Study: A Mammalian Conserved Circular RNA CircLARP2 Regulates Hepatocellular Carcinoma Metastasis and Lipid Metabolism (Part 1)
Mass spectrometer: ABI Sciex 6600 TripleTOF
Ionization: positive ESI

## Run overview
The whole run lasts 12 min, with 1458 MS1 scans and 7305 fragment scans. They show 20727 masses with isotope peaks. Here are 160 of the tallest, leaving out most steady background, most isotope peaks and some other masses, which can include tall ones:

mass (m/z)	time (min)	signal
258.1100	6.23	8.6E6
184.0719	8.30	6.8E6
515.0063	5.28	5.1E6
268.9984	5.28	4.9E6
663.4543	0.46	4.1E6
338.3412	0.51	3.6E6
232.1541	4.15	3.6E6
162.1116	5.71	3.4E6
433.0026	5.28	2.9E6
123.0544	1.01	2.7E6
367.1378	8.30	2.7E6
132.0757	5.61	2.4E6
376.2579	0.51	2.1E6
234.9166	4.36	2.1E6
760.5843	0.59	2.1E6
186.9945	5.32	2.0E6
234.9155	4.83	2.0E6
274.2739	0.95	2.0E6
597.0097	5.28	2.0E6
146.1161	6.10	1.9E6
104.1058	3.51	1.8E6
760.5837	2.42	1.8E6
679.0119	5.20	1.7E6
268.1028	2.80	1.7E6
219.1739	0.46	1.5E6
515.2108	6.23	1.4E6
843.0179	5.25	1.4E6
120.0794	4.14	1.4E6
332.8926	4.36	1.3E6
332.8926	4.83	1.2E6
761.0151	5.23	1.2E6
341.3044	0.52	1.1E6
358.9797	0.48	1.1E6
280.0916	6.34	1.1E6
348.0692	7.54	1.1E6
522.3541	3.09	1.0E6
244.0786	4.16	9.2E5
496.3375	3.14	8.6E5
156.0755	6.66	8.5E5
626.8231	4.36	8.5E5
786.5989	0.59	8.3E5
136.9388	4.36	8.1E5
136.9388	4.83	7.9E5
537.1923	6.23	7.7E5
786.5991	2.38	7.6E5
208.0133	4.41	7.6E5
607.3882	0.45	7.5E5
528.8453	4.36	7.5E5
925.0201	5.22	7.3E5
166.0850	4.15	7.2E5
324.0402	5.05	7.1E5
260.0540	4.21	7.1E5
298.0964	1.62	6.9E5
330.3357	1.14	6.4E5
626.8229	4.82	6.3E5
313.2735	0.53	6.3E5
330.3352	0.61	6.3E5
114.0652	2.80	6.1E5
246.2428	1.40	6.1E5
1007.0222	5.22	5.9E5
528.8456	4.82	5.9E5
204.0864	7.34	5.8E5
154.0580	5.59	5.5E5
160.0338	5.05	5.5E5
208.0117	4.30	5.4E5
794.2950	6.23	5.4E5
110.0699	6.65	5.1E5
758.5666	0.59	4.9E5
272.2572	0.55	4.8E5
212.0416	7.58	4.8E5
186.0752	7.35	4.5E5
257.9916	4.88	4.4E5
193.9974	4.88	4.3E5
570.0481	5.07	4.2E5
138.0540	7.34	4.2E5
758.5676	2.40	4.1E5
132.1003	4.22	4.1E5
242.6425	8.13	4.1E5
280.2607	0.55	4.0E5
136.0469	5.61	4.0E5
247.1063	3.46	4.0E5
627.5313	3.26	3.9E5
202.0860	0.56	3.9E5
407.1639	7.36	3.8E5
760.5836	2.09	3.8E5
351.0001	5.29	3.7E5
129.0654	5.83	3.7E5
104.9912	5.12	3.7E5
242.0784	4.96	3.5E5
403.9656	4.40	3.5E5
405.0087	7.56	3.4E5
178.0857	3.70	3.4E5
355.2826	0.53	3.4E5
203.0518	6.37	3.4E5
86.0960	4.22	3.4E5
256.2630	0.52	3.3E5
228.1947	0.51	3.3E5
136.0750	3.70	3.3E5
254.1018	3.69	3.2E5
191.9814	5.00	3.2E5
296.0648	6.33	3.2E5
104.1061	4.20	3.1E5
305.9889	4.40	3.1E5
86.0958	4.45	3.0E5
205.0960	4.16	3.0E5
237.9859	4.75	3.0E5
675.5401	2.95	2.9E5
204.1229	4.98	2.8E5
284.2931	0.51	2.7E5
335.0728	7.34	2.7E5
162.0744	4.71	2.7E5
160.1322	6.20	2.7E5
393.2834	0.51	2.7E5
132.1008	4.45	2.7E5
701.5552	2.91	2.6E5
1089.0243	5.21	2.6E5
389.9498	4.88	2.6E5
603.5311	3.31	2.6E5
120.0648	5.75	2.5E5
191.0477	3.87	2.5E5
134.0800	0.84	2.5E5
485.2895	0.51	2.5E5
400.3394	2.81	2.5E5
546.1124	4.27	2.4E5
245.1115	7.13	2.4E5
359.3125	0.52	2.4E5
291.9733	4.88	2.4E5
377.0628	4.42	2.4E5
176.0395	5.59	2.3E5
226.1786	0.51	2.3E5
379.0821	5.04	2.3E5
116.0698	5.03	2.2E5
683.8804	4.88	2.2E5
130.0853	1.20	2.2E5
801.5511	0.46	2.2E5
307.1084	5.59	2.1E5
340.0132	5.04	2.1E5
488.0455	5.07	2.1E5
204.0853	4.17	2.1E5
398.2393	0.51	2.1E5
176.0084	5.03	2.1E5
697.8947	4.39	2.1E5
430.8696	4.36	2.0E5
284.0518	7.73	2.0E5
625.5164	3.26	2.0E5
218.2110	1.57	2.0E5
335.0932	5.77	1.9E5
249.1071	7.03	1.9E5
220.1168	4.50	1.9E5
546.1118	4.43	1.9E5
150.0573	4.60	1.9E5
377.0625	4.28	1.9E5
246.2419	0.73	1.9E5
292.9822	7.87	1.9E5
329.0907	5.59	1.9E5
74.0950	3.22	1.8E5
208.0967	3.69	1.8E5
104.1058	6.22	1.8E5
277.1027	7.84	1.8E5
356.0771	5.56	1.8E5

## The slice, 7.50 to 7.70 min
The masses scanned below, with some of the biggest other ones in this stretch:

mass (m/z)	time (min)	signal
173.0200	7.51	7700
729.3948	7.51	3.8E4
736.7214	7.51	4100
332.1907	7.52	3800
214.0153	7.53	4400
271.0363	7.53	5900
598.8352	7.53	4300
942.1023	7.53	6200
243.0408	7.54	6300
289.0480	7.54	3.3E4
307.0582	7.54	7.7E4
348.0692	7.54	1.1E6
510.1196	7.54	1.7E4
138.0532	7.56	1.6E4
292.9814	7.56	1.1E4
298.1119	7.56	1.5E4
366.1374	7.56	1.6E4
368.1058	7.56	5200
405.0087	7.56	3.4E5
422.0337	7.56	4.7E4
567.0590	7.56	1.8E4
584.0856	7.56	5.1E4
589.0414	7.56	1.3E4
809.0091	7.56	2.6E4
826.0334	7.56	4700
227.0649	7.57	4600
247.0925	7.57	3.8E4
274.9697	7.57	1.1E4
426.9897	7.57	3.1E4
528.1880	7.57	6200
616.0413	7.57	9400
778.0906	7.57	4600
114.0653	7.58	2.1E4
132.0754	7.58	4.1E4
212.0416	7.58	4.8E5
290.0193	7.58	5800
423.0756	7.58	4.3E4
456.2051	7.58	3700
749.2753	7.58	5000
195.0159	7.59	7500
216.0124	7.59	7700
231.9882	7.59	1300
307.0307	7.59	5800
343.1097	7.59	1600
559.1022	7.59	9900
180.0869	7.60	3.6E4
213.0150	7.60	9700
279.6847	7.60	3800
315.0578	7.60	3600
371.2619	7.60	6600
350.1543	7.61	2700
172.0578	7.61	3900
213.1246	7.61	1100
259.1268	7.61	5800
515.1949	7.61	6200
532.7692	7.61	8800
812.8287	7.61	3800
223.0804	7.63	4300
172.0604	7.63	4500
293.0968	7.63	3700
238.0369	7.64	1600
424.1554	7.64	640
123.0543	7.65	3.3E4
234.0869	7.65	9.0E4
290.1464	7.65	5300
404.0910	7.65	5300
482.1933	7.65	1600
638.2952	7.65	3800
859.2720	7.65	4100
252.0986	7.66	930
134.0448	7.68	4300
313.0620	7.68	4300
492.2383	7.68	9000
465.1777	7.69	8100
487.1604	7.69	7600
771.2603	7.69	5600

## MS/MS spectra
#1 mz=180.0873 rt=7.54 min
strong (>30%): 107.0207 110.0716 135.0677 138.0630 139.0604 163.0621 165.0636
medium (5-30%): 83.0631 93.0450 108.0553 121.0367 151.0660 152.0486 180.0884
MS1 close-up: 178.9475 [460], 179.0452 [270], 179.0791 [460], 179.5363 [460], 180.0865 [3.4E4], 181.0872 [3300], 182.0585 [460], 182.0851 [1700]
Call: Ion formula probably C7H10N5O+. A better scan would help confirm this.

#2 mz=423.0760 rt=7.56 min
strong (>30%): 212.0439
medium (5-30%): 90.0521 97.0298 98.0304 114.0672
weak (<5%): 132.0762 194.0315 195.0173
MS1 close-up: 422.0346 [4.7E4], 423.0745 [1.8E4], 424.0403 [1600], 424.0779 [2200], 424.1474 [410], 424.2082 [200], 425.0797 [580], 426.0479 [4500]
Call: The ion is C8H21N6O10P2+. Class: Carboxylic acids and derivatives.

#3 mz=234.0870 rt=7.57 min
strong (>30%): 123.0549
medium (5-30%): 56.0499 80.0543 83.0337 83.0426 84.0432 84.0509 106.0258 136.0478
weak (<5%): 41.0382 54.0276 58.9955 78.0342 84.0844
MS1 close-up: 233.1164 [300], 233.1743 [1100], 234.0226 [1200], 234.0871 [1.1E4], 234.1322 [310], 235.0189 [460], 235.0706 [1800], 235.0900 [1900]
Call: Small ions: 56.0499 C3H6N+. Ranked ion formulas (unconfirmed): C11H12N3O3+ 0.47.

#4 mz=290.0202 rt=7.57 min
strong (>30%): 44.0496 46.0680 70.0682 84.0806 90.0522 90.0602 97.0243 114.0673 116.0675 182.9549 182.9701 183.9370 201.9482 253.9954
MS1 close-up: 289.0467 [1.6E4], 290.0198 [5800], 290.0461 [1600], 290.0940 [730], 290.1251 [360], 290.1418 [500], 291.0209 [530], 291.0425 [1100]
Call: Small ions: 84.0806 C5H10N+, 44.0496 C2H6N+.

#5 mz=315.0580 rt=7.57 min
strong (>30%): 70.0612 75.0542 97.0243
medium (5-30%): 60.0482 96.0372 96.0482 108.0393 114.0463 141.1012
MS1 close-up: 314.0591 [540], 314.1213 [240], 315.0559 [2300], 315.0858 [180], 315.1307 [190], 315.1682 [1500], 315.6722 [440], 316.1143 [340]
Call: Ion C8H16N2O9P+, likely [M+H]+ of C8H15N2O9P; structure open. Some main peaks are unassigned, so the spectrum may be mixed. The spectrum may be mixed.

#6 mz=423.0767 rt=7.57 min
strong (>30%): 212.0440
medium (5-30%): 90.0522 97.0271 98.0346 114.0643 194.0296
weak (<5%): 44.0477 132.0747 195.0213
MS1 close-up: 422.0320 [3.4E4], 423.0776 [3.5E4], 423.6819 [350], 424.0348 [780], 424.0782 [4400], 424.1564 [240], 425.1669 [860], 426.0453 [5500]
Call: The ion is C8H21N6O10P2+. Class: Carboxylic acids and derivatives.
Annotated peaks: 98.0346: C3H4N3O+

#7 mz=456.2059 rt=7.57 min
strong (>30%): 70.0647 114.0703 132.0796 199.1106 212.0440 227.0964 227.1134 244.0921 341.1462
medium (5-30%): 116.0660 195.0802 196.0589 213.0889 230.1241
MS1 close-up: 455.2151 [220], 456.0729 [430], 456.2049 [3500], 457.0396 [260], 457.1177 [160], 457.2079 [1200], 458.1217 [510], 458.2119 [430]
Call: Small ions: 70.0647 C4H8N+.

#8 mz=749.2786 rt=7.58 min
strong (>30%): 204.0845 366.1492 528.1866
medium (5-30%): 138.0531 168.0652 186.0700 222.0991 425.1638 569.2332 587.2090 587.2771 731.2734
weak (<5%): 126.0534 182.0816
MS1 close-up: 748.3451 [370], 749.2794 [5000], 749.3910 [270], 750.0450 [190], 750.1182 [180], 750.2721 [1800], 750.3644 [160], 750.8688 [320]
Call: Ion C28H49N2O21+, likely [M+H]+ of C28H48N2O21; structure open. Class: Organooxygen compounds.
Annotated peaks: 126.0534: C6H8NO2+; 168.0652: C8H10NO3+; 182.0816: C9H12NO3+; 204.0845: C8H14NO5+; 366.1492: C25H20NO2+; 569.2332: C26H37N2O12+; 731.2734: C28H47N2O20+

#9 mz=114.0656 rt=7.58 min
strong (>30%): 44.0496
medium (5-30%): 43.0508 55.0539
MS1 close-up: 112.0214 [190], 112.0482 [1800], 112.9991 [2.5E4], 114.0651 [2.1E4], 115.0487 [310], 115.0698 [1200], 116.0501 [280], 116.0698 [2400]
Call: Comes out with scan 6, which has this ion among its fragments, so it may be a piece broken off in the ion source. From this scan alone: The ion is C4H8N3O+. Possibly formed in the source.
Annotated peaks: 44.0496: C2H6N+

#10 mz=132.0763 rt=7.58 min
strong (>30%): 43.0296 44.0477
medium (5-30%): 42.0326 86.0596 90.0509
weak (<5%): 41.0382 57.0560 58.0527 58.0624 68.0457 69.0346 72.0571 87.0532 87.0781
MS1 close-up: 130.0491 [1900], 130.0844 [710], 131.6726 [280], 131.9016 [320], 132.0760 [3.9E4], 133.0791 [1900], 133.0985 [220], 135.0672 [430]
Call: The ion is C4H10N3O2+. Some main peaks are unassigned, so the spectrum may be mixed.

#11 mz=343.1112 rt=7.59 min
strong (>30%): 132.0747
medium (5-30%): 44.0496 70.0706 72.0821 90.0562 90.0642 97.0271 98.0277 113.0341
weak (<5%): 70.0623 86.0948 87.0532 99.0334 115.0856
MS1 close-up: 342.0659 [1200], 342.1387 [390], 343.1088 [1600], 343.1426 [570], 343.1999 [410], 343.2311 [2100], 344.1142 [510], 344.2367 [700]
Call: Small ions: 90.0562 C3H8NO2+, 44.0496 C2H6N+. The spectrum may be mixed.

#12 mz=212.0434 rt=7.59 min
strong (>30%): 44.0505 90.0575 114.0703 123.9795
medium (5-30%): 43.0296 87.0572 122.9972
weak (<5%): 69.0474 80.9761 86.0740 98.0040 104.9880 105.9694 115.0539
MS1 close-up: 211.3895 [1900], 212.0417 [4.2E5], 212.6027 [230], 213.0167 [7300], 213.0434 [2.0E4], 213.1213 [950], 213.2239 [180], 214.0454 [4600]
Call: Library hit: Phosphocreatine; C4H10N3O5P; [M+H]+; CN(CC(=O)O)C(=N)NP(=O)(O)O. Class: Carboxylic acids and derivatives.
Annotated peaks: 44.0505: C2H6N+; 123.9795: CH3NO4P+

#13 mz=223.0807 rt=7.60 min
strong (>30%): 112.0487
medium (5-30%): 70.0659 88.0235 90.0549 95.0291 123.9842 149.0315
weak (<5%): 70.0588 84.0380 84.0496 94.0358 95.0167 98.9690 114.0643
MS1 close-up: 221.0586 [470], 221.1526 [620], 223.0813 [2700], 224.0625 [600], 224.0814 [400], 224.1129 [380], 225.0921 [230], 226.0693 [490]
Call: Small ions: 90.0549 C3H8NO2+, 70.0659 C4H8N+.

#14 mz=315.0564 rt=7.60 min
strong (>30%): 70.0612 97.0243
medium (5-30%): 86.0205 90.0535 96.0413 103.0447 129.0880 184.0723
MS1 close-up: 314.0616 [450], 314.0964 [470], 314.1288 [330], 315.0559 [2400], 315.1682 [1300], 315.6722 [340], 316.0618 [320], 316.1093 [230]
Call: Ion formula probably C8H16N2O9P+. A better scan would help confirm this.

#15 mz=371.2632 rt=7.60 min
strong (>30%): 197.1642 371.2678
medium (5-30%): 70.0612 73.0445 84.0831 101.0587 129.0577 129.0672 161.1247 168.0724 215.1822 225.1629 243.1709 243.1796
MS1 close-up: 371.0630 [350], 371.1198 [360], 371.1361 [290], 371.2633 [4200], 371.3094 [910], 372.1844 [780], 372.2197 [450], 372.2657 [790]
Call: Ranked ion formulas (unconfirmed): C18H35N4O4+ 0.12.

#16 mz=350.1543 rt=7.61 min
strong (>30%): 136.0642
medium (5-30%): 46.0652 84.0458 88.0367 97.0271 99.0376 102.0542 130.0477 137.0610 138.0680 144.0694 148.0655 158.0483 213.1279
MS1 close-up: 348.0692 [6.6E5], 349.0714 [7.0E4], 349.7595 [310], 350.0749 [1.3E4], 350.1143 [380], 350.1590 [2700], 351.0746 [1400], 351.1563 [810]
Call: Small ions: 102.0542 C4H8NO2+, 46.0652 C2H8N+.

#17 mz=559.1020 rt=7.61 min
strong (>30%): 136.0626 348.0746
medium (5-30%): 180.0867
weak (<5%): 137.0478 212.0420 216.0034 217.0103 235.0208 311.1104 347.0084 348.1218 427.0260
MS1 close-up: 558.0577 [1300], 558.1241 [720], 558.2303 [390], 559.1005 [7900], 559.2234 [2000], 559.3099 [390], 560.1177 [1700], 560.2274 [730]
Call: Ranked ion formulas (unconfirmed): C21H23N2O16+ 0.08.

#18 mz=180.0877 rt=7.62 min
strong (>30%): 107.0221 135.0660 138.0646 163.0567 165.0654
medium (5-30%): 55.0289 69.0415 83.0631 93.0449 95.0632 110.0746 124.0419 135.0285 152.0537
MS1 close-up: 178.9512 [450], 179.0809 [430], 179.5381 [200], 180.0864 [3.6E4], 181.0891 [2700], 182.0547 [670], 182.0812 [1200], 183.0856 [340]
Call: Ion C7H10N5O+, likely [M+H]+ of C7H9N5O; structure open. A better scan would help confirm this.
Annotated peaks: 55.0289: C2H3N2+; 93.0449: C5H5N2+; 135.0285: C5H3N4O+; 135.0660: C6H7N4+; 138.0646: C6H8N3O+

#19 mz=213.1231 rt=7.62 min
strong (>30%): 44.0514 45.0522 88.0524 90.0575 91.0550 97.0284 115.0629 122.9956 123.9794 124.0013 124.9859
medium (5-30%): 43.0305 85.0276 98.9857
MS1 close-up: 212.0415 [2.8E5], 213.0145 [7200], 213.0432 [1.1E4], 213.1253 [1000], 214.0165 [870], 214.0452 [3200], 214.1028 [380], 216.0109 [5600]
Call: Small ions: 91.0550 C7H7+. The spectrum may be mixed.

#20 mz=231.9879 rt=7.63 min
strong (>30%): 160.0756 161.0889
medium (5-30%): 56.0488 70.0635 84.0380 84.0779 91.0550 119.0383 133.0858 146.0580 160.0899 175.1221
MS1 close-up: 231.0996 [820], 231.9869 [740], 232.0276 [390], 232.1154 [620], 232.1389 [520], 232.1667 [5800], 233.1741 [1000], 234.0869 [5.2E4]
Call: No confident match or formula. The spectrum may be mixed.

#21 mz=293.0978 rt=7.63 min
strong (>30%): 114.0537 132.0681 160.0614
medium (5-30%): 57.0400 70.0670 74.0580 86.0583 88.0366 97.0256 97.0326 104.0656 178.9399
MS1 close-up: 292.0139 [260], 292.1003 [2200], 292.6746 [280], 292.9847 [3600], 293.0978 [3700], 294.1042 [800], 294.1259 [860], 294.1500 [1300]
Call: Level 2: EDTA | C10H16N2O8 | [M+H]+ | O=C(O)CN(CCN(CC(=O)O)CC(=O)O)CC(=O)O. Class: Organic acids and derivatives > Carboxylic acids and derivatives.
Annotated peaks: 114.0537: C5H8NO2+; 160.0614: C6H10NO4+ from *CCN(CC(=O)O)CC(=O)O

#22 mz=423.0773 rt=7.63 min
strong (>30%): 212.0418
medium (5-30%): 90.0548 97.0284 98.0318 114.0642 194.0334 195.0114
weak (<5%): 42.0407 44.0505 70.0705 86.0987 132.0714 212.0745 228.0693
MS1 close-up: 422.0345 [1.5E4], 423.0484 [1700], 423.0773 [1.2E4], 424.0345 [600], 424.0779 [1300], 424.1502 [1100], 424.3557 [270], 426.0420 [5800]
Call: Comes out with scan 12, and the two masses fit one molecule, C4H10N3O5P, as [M+H]+ there and [2M+H]+ here. That would make the ion C8H21N6O10P2+.
Annotated peaks: 90.0548: C3H8NO2+

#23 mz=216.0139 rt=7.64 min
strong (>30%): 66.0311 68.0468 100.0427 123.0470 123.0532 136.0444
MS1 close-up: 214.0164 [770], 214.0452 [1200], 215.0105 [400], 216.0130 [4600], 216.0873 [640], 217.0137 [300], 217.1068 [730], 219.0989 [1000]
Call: The ion is C4H8N3NaO4P+. This ion alone may not settle the call. Some main peaks are unassigned, so the spectrum may be mixed.

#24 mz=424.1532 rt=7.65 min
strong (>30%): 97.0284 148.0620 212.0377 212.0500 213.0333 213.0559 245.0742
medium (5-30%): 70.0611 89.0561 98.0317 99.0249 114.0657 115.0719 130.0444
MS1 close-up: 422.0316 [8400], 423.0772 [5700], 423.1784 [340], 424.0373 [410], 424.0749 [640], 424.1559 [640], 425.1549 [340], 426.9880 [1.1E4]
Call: Not annotated. The spectrum may be mixed.

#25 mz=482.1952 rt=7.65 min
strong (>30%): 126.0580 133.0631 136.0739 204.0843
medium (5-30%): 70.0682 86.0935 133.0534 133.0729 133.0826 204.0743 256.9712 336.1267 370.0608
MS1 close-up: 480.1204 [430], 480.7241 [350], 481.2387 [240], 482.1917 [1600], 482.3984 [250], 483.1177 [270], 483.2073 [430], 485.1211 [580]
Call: The ion is C18H32N3O12+. A better scan would help confirm this.

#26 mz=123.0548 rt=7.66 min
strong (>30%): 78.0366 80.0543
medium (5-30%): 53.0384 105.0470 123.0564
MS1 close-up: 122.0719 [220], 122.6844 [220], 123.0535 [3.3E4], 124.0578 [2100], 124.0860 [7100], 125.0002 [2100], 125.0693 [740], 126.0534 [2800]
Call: The ion is C6H7N2O+. A better scan would help confirm this. Some main peaks are unassigned, so the spectrum may be mixed.

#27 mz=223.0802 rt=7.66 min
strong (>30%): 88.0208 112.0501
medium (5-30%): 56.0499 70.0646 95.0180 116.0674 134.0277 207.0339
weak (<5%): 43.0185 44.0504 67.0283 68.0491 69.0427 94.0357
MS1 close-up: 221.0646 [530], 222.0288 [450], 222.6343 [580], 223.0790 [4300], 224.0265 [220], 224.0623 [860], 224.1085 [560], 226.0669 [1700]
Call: Small ions: 70.0646 C4H8N+, 56.0499 C3H6N+.

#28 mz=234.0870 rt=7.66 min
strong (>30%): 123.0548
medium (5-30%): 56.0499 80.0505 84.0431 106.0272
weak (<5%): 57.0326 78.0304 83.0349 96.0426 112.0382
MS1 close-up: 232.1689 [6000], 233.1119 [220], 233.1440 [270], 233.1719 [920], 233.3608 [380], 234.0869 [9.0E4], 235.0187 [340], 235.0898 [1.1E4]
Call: C11H12N3O3+ fits the precursor's mass; [M+H]+ of C11H11N3O3. Structure not assigned.
Annotated peaks: 56.0499: C3H6N+; 80.0505: C5H6N+; 84.0431: C4H6NO+; 106.0272: C6H4NO+; 123.0548: C6H7N2O+

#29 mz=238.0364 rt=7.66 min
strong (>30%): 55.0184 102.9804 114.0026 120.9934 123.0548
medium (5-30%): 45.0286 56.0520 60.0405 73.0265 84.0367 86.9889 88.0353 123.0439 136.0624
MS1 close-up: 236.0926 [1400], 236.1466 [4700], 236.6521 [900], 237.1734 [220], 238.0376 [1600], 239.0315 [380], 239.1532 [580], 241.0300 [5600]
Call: Small ions: 55.0184 C3H3O+.

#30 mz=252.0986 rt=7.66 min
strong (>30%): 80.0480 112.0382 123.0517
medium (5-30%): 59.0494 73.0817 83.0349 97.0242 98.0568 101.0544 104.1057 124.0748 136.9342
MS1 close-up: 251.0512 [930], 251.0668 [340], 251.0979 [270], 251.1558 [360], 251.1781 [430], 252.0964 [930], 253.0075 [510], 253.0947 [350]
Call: Small ions: 104.1057 C5H14NO+, 59.0494 C3H7O+. Ranked ion formulas (unconfirmed): C11H14N3O4+ 0.08.

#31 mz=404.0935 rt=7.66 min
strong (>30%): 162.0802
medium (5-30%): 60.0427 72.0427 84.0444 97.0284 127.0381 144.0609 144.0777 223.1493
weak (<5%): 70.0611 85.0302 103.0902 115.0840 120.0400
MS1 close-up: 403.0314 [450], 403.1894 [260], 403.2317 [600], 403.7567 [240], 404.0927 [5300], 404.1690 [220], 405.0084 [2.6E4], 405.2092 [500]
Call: Ion formula probably C12H23NO12P+.
Annotated peaks: 84.0444: C4H6NO+; 97.0284: C5H5O2+; 127.0381: C6H7O3+

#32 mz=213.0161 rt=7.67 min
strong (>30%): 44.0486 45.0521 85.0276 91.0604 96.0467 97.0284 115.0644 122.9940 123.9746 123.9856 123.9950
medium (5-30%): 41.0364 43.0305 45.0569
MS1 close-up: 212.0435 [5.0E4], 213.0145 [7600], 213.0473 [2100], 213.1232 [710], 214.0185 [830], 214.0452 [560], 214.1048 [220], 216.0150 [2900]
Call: Small ions: 44.0486 C2H6N+.

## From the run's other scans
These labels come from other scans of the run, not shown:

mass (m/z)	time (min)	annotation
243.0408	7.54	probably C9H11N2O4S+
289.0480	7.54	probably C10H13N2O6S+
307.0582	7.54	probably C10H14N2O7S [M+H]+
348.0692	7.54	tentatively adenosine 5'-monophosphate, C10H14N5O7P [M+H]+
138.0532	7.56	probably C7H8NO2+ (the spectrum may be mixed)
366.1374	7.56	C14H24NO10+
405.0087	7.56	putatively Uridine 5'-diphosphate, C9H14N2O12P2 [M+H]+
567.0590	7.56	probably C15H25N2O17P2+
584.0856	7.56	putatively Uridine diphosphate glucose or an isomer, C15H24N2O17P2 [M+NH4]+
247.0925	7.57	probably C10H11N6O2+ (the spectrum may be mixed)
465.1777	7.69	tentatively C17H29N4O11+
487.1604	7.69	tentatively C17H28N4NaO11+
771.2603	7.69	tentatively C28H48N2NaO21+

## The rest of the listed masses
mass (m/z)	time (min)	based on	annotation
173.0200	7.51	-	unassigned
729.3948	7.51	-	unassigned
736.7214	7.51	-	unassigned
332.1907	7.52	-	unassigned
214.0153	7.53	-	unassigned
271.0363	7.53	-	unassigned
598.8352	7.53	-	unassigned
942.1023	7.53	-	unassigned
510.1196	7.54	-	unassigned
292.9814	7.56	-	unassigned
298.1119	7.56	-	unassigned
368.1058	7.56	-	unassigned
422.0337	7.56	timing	probably [M+NH4]+ of the molecule that gives 405.0087 (putatively Uridine 5'-diphosphate)
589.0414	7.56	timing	probably [M+Na]+ of the molecule that gives 584.0856 (putatively Uridine diphosphate glucose or an isomer)
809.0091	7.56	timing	probably [2M+H]+ of the molecule that gives 405.0087 (putatively Uridine 5'-diphosphate)
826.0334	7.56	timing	probably [2M+NH4]+ of the molecule that gives 405.0087 (putatively Uridine 5'-diphosphate)
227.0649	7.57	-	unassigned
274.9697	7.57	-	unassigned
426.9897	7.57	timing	probably [M+Na]+ of the molecule that gives 405.0087 (putatively Uridine 5'-diphosphate)
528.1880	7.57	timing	probably an in-source fragment of the molecule that gives 749.2753 (C28H48N2O21)
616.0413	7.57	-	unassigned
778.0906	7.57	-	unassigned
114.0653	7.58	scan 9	C4H8N3O+
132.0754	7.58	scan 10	probably C4H10N3O2+ (the spectrum may be mixed)
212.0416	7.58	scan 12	putatively Phosphocreatine, C4H10N3O5P [M+H]+
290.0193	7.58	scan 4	unassigned
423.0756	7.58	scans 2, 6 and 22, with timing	probably [2M+H]+ of the molecule that gives 212.0416 (putatively Phosphocreatine)
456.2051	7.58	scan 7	unassigned
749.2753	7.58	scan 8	probably C28H48N2O21 [M+H]+
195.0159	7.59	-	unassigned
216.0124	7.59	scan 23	probably C4H8N3NaO4P+ (the spectrum may be mixed)
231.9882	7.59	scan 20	unassigned
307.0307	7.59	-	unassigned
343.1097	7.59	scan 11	unassigned
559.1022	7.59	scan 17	unassigned
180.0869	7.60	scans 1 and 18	probably C7H9N5O [M+H]+
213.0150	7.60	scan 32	unassigned
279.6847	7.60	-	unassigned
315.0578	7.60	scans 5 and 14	probably C8H15N2O9P [M+H]+ (the spectrum may be mixed)
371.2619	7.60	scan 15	unassigned
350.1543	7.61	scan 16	unassigned
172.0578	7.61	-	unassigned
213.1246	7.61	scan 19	unassigned
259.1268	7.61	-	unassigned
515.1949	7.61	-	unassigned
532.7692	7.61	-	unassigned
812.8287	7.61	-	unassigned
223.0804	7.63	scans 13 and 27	unassigned
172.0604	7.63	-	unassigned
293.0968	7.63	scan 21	putatively EDTA, C10H16N2O8 [M+H]+, usually a lab contaminant
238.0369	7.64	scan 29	unassigned
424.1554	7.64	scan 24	unassigned
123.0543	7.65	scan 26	probably C6H7N2O+ (the spectrum may be mixed)
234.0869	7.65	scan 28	probably C11H11N3O3 [M+H]+
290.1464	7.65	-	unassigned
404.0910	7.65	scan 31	tentatively C12H23NO12P+
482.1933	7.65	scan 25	probably C18H32N3O12+
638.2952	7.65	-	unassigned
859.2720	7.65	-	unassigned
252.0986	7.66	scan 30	unassigned
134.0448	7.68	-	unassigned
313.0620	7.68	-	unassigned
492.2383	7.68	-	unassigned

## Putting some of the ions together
- At 7.56 min, 5 masses probably come from one molecule, putatively Uridine 5'-diphosphate (C9H14N2O12P2): 405.0087 [M+H]+, 426.9897 [M+Na]+, 422.0337 [M+NH4]+, 809.0091 [2M+H]+ and 826.0334 [2M+NH4]+.
- At 7.56 min, 2 masses probably come from one molecule, putatively Uridine diphosphate glucose or an isomer (C15H24N2O17P2): 584.0856 [M+NH4]+ and 589.0414 [M+Na]+.
- At 7.58 min, 2 masses probably come from one molecule, putatively Phosphocreatine (C4H10N3O5P): 212.0416 [M+H]+ and 423.0756 [2M+H]+.
- At 7.58 min, 2 masses probably come from one molecule, C28H48N2O21: 749.2753 [M+H]+ and 528.1880 fragment.